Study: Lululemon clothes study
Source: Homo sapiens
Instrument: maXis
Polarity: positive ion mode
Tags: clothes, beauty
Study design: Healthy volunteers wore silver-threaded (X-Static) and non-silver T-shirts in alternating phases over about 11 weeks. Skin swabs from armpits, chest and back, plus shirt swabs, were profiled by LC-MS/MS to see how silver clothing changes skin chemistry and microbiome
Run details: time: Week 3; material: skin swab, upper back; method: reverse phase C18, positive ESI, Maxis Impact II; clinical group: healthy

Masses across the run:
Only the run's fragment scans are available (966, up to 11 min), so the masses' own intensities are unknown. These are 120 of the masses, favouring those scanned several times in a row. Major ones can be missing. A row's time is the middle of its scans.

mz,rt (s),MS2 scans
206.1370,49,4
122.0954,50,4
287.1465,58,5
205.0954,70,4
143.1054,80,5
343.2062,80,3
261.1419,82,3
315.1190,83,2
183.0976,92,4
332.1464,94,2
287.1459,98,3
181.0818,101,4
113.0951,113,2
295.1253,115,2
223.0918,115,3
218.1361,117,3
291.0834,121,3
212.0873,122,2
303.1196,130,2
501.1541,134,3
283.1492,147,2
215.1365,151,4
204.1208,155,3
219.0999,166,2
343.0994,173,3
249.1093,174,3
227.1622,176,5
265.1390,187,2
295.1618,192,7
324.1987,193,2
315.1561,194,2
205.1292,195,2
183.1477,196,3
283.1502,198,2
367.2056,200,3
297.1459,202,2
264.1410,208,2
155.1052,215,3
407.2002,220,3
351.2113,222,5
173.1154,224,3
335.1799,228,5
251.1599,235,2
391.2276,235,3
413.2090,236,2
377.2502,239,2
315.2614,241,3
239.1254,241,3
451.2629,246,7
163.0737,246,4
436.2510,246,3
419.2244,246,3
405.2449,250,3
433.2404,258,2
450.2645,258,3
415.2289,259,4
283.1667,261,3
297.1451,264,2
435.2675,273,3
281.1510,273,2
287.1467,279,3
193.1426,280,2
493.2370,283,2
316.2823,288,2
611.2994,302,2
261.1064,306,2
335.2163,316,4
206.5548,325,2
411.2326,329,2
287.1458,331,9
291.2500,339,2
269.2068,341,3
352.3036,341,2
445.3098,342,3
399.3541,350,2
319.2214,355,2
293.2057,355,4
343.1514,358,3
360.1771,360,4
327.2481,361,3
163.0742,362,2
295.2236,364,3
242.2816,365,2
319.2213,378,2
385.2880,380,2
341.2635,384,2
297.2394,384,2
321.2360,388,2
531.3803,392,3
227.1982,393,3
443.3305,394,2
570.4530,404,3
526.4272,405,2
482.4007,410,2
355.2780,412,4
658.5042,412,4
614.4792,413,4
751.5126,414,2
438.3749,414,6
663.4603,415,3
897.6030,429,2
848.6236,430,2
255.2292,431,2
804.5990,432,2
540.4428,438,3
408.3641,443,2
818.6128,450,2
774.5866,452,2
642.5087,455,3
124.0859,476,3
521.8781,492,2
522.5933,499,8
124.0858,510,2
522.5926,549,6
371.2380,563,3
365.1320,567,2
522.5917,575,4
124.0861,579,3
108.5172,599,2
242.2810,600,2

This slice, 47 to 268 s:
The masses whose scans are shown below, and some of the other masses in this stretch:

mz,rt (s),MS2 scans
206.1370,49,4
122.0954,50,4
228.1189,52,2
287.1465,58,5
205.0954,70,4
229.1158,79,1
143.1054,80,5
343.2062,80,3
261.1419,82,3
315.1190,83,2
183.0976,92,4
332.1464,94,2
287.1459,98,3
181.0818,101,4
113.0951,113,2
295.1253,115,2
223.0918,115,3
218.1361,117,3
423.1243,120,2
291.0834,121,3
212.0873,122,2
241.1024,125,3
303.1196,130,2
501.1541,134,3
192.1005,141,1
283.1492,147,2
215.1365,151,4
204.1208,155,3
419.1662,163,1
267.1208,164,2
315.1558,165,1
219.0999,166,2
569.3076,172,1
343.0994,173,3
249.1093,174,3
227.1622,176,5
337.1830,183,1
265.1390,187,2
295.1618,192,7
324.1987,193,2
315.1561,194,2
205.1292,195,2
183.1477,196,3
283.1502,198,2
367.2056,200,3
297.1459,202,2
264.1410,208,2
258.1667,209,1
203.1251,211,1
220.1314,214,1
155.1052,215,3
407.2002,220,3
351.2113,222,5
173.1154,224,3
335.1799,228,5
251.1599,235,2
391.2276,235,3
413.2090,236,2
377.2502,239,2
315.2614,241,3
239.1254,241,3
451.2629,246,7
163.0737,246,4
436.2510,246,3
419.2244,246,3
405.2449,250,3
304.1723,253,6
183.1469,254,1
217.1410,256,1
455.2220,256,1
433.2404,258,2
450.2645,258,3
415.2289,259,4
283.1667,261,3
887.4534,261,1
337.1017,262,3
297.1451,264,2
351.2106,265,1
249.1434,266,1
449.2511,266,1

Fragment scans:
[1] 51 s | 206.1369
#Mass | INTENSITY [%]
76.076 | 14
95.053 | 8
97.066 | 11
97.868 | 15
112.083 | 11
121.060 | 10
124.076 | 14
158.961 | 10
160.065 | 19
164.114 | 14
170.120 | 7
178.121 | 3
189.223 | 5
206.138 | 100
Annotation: Ion formula probably C9H20NO4+. This scan alone may not settle the call.

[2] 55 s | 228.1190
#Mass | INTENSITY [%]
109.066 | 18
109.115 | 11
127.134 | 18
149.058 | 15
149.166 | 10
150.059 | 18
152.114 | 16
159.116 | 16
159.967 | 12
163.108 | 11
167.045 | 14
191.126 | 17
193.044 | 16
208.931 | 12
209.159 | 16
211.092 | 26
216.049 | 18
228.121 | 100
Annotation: Ion formula probably C9H19NNaO4+. This ion alone may not settle the call.

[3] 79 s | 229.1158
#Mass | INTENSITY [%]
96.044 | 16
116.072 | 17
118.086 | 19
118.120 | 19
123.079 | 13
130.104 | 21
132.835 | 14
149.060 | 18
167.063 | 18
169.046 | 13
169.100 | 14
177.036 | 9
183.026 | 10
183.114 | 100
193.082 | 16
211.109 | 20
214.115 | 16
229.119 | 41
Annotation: Likely formula C10H16N2O4 ([M+H]+, ion C10H17N2O4+). This scan alone may not settle the call. Estimated probability 0.80.
Peaks:
- 96.044 = C5H6NO+ loss of C5H11NO3
- 116.072 = C5H10NO2+ loss of C5H7NO2
- 118.086 = C5H12NO2+ loss of C5H5NO2
- 123.079 = C8H11O+ loss of C2H6N2O3
- 149.060 = C9H9O2+
- 183.114 = C9H15N2O2+ loss of CH2O2
- 211.109 = C10H15N2O3+ loss of H2O
- 229.119 = precursor
Possible structures for C10H16N2O4 [M+H]+ (probability):
- 0.24 Pyroglutamylvaline, CC(C)C(NC(=O)C1CCC(=O)N1)C(=O)O
- 0.76 not listed

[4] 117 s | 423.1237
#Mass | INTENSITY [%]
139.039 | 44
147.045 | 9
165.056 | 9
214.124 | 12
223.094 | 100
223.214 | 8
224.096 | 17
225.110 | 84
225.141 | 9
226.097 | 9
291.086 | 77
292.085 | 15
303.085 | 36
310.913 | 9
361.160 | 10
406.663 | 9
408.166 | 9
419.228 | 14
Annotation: Ion formula probably C20H23O10+. Estimated probability 0.76.
Peaks:
- 139.039 = C7H7O3+
- 147.045 = C9H7O2+
- 165.056 = C9H9O3+
- 225.110 = C12H17O4+ loss of C8H6O6
- 291.086 = C15H15O6+ loss of C5H8O4
- 303.085 = C16H15O6+ loss of C4H8O4

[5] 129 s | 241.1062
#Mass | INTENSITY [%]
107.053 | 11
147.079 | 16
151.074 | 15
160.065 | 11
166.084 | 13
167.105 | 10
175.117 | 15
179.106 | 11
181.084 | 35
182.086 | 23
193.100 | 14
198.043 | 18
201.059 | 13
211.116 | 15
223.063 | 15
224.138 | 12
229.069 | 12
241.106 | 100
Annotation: Neutral losses: C2H4O2 to 181.084, C2H2O3 to 167.105. No confident formula. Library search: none.

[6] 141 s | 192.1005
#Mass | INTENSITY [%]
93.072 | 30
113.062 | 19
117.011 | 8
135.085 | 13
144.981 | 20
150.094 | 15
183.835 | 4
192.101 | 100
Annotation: Ion formula probably C11H14NO2+. This scan alone may not settle the call.

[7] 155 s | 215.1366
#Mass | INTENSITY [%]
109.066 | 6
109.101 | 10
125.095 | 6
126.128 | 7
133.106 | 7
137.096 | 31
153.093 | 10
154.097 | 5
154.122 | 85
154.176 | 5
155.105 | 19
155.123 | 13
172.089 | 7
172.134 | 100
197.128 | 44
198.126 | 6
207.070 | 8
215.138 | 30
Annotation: Likely formula C10H18N2O3 ([M+H]+, ion C10H19N2O3+). Estimated probability 0.95.
Peaks:
- 109.066 = C7H9O+ loss of C3H10N2O2
- 109.101 = C8H13+ loss of C2H6N2O3
- 125.095 = C8H13O+ loss of C2H6N2O2
- 126.128 = C8H16N+ loss of C2H3NO3
- 137.096 = C9H13O+ loss of CH6N2O2
- 153.093 = C9H13O2+ loss of CH6N2O
- 154.122 = C9H16NO+ loss of CH3NO2
- 155.105 = C9H15O2+ loss of CH4N2O
- 172.134 = C9H18NO2+ loss of HNCO
- 197.128 = C10H17N2O2+ loss of H2O
- 215.138 = precursor
Possible structures for C10H18N2O3 [M+H]+ (probability):
- 0.38 Dethiobiotin, CC1NC(=O)NC1CCCCCC(=O)O
- 0.16 2-[1-[(carbamoylamino)methyl]cyclohexyl]acetic acid, NC(=O)NCC1(CC(=O)O)CCCCC1
- 0.46 not listed

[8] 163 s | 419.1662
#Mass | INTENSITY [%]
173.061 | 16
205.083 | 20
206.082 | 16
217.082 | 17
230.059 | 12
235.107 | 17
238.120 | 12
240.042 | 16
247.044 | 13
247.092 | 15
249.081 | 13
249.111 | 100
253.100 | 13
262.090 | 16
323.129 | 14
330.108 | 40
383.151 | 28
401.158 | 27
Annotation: Tentatively syringaresinol, COc1cc(C2OCC3C(c4cc(OC)c(O)c(OC)c4)OCC23)cc(OC)c1O (C22H26O8, [M+H]+). This scan alone may not settle the call. Estimated probability 0.52.
Peaks:
- 173.061 = C11H9O2+
- 247.044 = C9H11O8+ loss of C13H16
- 249.111 = C14H17O4+ loss of C8H10O4
- 253.100 = C20H13+
- 323.129 = C20H19O4+
- 383.151 = C22H23O6+ loss of 2 H2O
- 401.158 = C22H25O7+ loss of H2O
Possible structures for C22H26O8 [M+H]+ (probability):
- 0.52 syringaresinol, COc1cc(C2OCC3C(c4cc(OC)c(O)c(OC)c4)OCC23)cc(OC)c1O
- 0.48 not listed

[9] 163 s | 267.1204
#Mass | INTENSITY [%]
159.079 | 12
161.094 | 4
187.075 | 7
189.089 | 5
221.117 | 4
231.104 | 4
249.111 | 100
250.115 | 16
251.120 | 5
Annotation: Likely formula C14H18O5 ([M+H]+, ion C14H19O5+). Estimated probability 0.91.
Peaks:
- 159.079 = C11H11O+ loss of C3H8O4
- 187.075 = C12H11O2+
- 221.117 = C13H17O3+ loss of CH2O2
- 231.104 = C14H15O3+ loss of 2 H2O
- 249.111 = C14H17O4+ loss of H2O

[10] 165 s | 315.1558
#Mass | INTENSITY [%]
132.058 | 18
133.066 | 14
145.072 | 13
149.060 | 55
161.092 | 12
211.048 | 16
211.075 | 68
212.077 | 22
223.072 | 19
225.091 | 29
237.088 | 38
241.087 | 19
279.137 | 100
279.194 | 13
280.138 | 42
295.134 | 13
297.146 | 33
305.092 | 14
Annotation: Ion formula probably C19H23O4+. This scan alone may not settle the call. Estimated probability 0.89.
Peaks:
- 133.066 = C9H9O+ loss of C10H14O3
- 149.060 = C9H9O2+ loss of C10H14O2
- 211.075 = C14H11O2+ loss of C5H12O2
- 225.091 = C15H13O2+ loss of C4H10O2
- 241.087 = C15H13O3+ loss of C4H10O
- 279.137 = C19H19O2+ loss of 2 H2O
- 297.146 = C19H21O3+ loss of H2O

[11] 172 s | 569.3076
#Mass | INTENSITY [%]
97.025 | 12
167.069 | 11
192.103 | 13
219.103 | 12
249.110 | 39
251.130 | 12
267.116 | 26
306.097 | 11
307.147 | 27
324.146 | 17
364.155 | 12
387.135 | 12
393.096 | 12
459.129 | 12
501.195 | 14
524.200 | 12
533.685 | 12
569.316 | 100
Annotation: Ion formula probably C24H50NaO13+. This ion alone may not settle the call.

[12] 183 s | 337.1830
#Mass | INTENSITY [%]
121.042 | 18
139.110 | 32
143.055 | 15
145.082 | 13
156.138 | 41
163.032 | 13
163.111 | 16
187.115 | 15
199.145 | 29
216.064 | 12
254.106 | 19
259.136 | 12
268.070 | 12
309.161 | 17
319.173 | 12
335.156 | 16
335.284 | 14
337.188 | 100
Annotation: Neutral losses: H2O to 319.173, C6H6 to 259.136. No confident formula. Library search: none.

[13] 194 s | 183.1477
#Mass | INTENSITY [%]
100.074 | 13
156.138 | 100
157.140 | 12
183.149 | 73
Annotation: Likely formula C10H18N2O ([M+H]+, ion C10H19N2O+). Estimated probability 0.97.
Peaks:
- 100.074 = C5H10NO+ loss of C5H9N
- 156.138 = C9H18NO+ loss of HCN
- 183.149 = precursor

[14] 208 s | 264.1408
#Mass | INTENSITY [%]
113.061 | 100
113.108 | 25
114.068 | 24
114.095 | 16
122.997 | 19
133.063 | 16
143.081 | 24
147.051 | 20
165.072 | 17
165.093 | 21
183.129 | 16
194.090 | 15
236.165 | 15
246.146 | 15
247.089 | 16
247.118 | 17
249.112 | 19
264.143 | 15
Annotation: Fragments with one fitting formula: 113.108 C6H13N2+. Formula candidates: C11H22NO6+ 0.12. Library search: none.

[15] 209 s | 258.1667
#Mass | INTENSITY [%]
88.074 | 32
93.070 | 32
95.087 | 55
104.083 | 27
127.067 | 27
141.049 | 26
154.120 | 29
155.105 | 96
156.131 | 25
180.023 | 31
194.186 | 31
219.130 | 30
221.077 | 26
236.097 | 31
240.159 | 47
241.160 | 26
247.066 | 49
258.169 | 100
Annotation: Ion formula probably C13H24NO4+. This scan alone may not settle the call. Some main peaks are unassigned, so the spectrum may be mixed.

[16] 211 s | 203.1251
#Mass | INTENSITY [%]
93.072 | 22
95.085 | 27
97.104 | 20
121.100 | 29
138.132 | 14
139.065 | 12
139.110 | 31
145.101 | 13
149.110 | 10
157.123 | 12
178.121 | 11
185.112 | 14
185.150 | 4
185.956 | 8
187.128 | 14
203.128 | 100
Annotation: Composition C10H19O4+; not identified further. This scan alone may not settle the call.

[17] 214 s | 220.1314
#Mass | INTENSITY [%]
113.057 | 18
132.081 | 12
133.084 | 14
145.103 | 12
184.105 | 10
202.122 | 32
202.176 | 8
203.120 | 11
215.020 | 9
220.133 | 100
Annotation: Ion formula probably C11H19NNaO2+. This ion alone may not settle the call. Estimated probability 0.57.
Peaks:
- 113.057 = C4H10NaO2+ loss of C7H9N
- 132.081 = C9H10N+
- 145.103 = C11H13+
- 202.122 = C11H17NNaO+ loss of H2O
- 220.133 = precursor

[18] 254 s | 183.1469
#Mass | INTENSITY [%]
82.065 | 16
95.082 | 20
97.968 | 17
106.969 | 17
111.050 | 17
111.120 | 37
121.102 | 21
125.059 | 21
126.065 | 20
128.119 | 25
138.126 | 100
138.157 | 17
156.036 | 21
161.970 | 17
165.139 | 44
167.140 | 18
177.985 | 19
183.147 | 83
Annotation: Neutral losses: CH3NO to 138.126. No confident formula. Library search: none.

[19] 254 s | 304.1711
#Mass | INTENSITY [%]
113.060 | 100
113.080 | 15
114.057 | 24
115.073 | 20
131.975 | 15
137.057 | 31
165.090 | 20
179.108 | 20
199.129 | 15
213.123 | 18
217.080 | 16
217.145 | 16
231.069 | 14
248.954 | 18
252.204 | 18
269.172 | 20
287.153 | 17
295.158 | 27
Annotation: Fragments with one fitting formula: 114.057 C5H8NO2+, 113.080 C4H9N4+. No confident formula. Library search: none.

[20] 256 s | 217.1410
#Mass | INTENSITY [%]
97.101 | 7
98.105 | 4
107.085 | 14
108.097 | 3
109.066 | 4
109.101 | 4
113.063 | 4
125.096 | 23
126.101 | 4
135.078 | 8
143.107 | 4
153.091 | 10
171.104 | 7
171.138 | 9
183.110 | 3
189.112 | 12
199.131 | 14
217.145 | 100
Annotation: Likely formula C11H20O4 ([M+H]+, ion C11H21O4+). Estimated probability 0.91.
Peaks:
- 97.101 = C7H13+ loss of C4H8O4
- 107.085 = C8H11+
- 109.066 = C7H9O+
- 109.101 = C8H13+ loss of C3H8O4
- 125.096 = C8H13O+ loss of C3H8O3
- 143.107 = C8H15O2+ loss of C3H6O2
- 153.091 = C9H13O2+
- 171.104 = C9H15O3+ loss of C2H6O
- 171.138 = C10H19O2+ loss of CH2O2
- 189.112 = C9H17O4+ loss of C2H4
- 199.131 = C11H19O3+ loss of H2O
- 217.145 = precursor
Possible structures for C11H20O4 [M+H]+ (probability):
- 0.54 azelaic acid monoethyl ester, CCOC(=O)CCCCCCCC(=O)O
- 0.03 Undecanedioic acid, O=C(O)CCCCCCCCCC(=O)O
- 0.43 not listed

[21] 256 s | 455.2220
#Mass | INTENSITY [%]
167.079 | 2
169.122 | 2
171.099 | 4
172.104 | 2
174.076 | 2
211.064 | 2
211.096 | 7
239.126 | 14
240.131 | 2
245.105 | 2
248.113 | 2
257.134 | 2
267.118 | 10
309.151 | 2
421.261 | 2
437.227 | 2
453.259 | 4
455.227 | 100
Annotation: Ion formula probably C21H36NaO9+.
Peaks:
- 171.099 = C7H16NaO3+
- 245.105 = C11H17O6+
- 257.134 = C11H22NaO5+ loss of C10H14O4
- 267.118 = C12H20NaO5+ loss of C9H16O4
- 455.227 = precursor

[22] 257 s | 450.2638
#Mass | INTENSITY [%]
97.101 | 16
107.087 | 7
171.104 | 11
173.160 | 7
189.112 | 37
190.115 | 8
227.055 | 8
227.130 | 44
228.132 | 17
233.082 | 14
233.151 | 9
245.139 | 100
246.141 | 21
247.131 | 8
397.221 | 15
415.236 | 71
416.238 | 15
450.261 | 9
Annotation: Ion formula probably C21H40NO9+.
Peaks:
- 97.101 = C7H13+
- 107.087 = C8H11+
- 189.112 = C9H17O4+
- 227.055 = C10H11O6+
- 227.130 = C12H19O4+
- 233.082 = C13H13O4+
- 233.151 = C15H21O2+
- 245.139 = C12H21O5+
- 247.131 = C15H19O3+
- 397.221 = C21H33O7+ loss of 2 H2O + NH3
- 415.236 = C21H35O8+ loss of H2O + NH3

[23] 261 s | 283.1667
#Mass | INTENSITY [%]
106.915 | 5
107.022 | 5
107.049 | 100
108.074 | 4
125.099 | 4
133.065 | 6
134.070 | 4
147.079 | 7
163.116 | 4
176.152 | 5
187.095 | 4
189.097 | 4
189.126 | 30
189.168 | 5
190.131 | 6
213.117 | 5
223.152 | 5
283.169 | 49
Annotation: Likely formula C19H22O2 ([M+H]+, ion C19H23O2+). This scan alone may not settle the call. Estimated probability 0.74.
Peaks:
- 107.049 = C7H7O+ loss of C12H16O
- 133.065 = C9H9O+ loss of C10H14O
- 189.126 = C13H17O+ loss of C6H6O
- 283.169 = precursor

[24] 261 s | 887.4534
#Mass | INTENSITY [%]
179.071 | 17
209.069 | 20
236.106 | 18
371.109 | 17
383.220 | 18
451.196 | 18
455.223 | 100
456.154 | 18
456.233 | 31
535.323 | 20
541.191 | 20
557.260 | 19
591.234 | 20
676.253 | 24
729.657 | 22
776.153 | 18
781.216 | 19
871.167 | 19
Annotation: Ion formula probably C42H72NaO18+.
Peaks:
- 179.071 = C10H11O3+
- 541.191 = C23H34NaO13+
- 591.234 = C26H39O15+

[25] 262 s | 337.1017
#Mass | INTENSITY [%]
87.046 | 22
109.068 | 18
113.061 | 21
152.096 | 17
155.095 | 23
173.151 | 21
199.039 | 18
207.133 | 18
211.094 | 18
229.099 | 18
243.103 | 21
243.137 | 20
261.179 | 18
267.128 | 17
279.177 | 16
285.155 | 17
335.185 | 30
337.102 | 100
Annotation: Ion formula probably C18H18NaO5+. This ion alone may not settle the call. Some main peaks are unassigned, so the spectrum may be mixed.

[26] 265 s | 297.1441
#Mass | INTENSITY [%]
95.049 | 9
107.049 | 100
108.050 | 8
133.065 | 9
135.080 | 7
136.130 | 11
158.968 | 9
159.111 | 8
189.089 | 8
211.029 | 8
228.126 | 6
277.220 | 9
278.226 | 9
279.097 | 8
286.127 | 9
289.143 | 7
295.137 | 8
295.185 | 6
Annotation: Ion formula probably C14H21N2O5+. This spectrum alone may not be enough to confirm it. Estimated probability 0.55.
Peaks:
- 95.049 = C6H7O+
- 107.049 = C7H7O+ loss of C7H14N2O4
- 133.065 = C9H9O+ loss of C5H12N2O4
- 135.080 = C9H11O+ loss of C5H10N2O4
- 159.111 = C7H15N2O2+ loss of C7H6O3
- 189.089 = C7H13N2O4+ loss of C7H8O

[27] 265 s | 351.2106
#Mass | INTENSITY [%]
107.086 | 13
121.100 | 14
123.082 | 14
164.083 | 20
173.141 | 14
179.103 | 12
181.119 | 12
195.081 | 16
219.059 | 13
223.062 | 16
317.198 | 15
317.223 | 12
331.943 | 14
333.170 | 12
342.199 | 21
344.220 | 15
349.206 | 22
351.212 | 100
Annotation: Ion formula probably C18H32NaO5+. This ion alone may not settle the call.

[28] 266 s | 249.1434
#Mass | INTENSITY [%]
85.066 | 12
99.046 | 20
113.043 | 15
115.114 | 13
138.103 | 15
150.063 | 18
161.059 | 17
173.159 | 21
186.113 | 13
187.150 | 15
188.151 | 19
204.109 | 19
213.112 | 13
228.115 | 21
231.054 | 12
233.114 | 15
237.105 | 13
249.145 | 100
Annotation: Ion formula probably C13H22NaO3+. This ion alone may not settle the call. Some main peaks are unassigned, so the spectrum may be mixed.

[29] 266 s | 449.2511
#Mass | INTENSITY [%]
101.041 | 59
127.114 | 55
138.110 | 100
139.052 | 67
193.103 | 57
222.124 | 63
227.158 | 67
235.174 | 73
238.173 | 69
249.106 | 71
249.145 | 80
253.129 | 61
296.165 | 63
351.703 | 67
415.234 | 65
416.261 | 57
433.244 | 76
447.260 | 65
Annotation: Ion formula probably C25H37O7+. This scan alone may not settle the call. Some main peaks are unassigned, so the spectrum may be mixed.

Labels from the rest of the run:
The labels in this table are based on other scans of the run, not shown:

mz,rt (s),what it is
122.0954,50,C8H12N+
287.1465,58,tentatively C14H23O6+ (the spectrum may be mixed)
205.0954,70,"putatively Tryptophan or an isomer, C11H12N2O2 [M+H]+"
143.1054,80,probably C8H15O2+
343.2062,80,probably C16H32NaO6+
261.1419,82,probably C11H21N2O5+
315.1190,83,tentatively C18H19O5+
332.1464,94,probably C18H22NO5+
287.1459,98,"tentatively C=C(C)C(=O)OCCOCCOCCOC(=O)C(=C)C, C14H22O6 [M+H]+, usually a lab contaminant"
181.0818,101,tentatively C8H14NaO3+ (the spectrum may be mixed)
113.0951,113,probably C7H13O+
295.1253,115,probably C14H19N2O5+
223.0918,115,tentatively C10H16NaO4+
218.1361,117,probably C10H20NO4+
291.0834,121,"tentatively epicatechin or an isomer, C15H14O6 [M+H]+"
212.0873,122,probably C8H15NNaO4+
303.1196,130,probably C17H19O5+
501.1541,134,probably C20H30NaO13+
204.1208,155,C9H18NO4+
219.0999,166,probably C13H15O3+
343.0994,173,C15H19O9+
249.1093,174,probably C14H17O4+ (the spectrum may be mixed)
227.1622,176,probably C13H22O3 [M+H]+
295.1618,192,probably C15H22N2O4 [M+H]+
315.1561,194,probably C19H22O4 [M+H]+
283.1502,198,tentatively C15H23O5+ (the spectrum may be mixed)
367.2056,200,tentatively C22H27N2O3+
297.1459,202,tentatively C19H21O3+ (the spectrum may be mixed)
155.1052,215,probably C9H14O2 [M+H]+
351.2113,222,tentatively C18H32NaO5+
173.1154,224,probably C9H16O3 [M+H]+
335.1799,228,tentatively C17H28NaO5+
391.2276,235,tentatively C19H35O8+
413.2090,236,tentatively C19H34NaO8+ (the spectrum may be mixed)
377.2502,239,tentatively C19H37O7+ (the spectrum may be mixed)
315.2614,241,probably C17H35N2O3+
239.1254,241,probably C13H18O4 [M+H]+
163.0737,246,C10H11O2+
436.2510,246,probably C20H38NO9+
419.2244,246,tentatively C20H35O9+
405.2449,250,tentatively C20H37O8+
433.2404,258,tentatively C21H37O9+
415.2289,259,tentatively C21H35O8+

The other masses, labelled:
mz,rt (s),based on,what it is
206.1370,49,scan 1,tentatively C9H20NO4+
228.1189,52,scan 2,tentatively C9H19NNaO4+
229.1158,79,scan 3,probably C10H16N2O4 [M+H]+
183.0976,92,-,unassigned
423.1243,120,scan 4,tentatively C20H23O10+
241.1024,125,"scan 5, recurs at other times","unassigned (perhaps background, or a peak's tail)"
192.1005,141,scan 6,tentatively C11H14NO2+
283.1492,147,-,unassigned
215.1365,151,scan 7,probably C10H18N2O3 [M+H]+
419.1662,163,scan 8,"tentatively syringaresinol, C22H26O8 [M+H]+"
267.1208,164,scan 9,probably C14H18O5 [M+H]+
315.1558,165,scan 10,tentatively C19H23O4+
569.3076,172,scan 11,tentatively C24H50NaO13+
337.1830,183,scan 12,unassigned
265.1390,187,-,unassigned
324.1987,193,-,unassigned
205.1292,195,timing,probably [M+Na]+ of the molecule that gives 183.1477 (C10H18N2O)
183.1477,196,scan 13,probably C10H18N2O [M+H]+
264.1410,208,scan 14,unassigned
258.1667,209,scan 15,tentatively C13H24NO4+ (the spectrum may be mixed)
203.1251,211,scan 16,probably C10H19O4+
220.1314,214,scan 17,tentatively C11H19NNaO2+
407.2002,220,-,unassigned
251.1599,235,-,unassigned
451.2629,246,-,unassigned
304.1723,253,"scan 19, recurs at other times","unassigned (perhaps background, or a peak's tail)"
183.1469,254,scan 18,unassigned
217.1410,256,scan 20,probably C11H20O4 [M+H]+
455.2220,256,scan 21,tentatively C21H36NaO9+
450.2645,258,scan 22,tentatively C21H40NO9+
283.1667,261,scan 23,probably C19H22O2 [M+H]+
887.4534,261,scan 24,tentatively C42H72NaO18+
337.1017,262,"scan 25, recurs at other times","tentatively C18H18NaO5+ (the spectrum may be mixed) (perhaps background, or a peak's tail)"
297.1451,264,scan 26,tentatively C14H21N2O5+
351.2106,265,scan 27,tentatively C18H32NaO5+
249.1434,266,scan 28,tentatively C13H22NaO3+ (the spectrum may be mixed)
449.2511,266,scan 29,tentatively C25H37O7+ (the spectrum may be mixed)

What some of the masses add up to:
- At 196 s, 2 masses probably come from one molecule, C10H18N2O: 183.1477 [M+H]+ and 205.1292 [M+Na]+.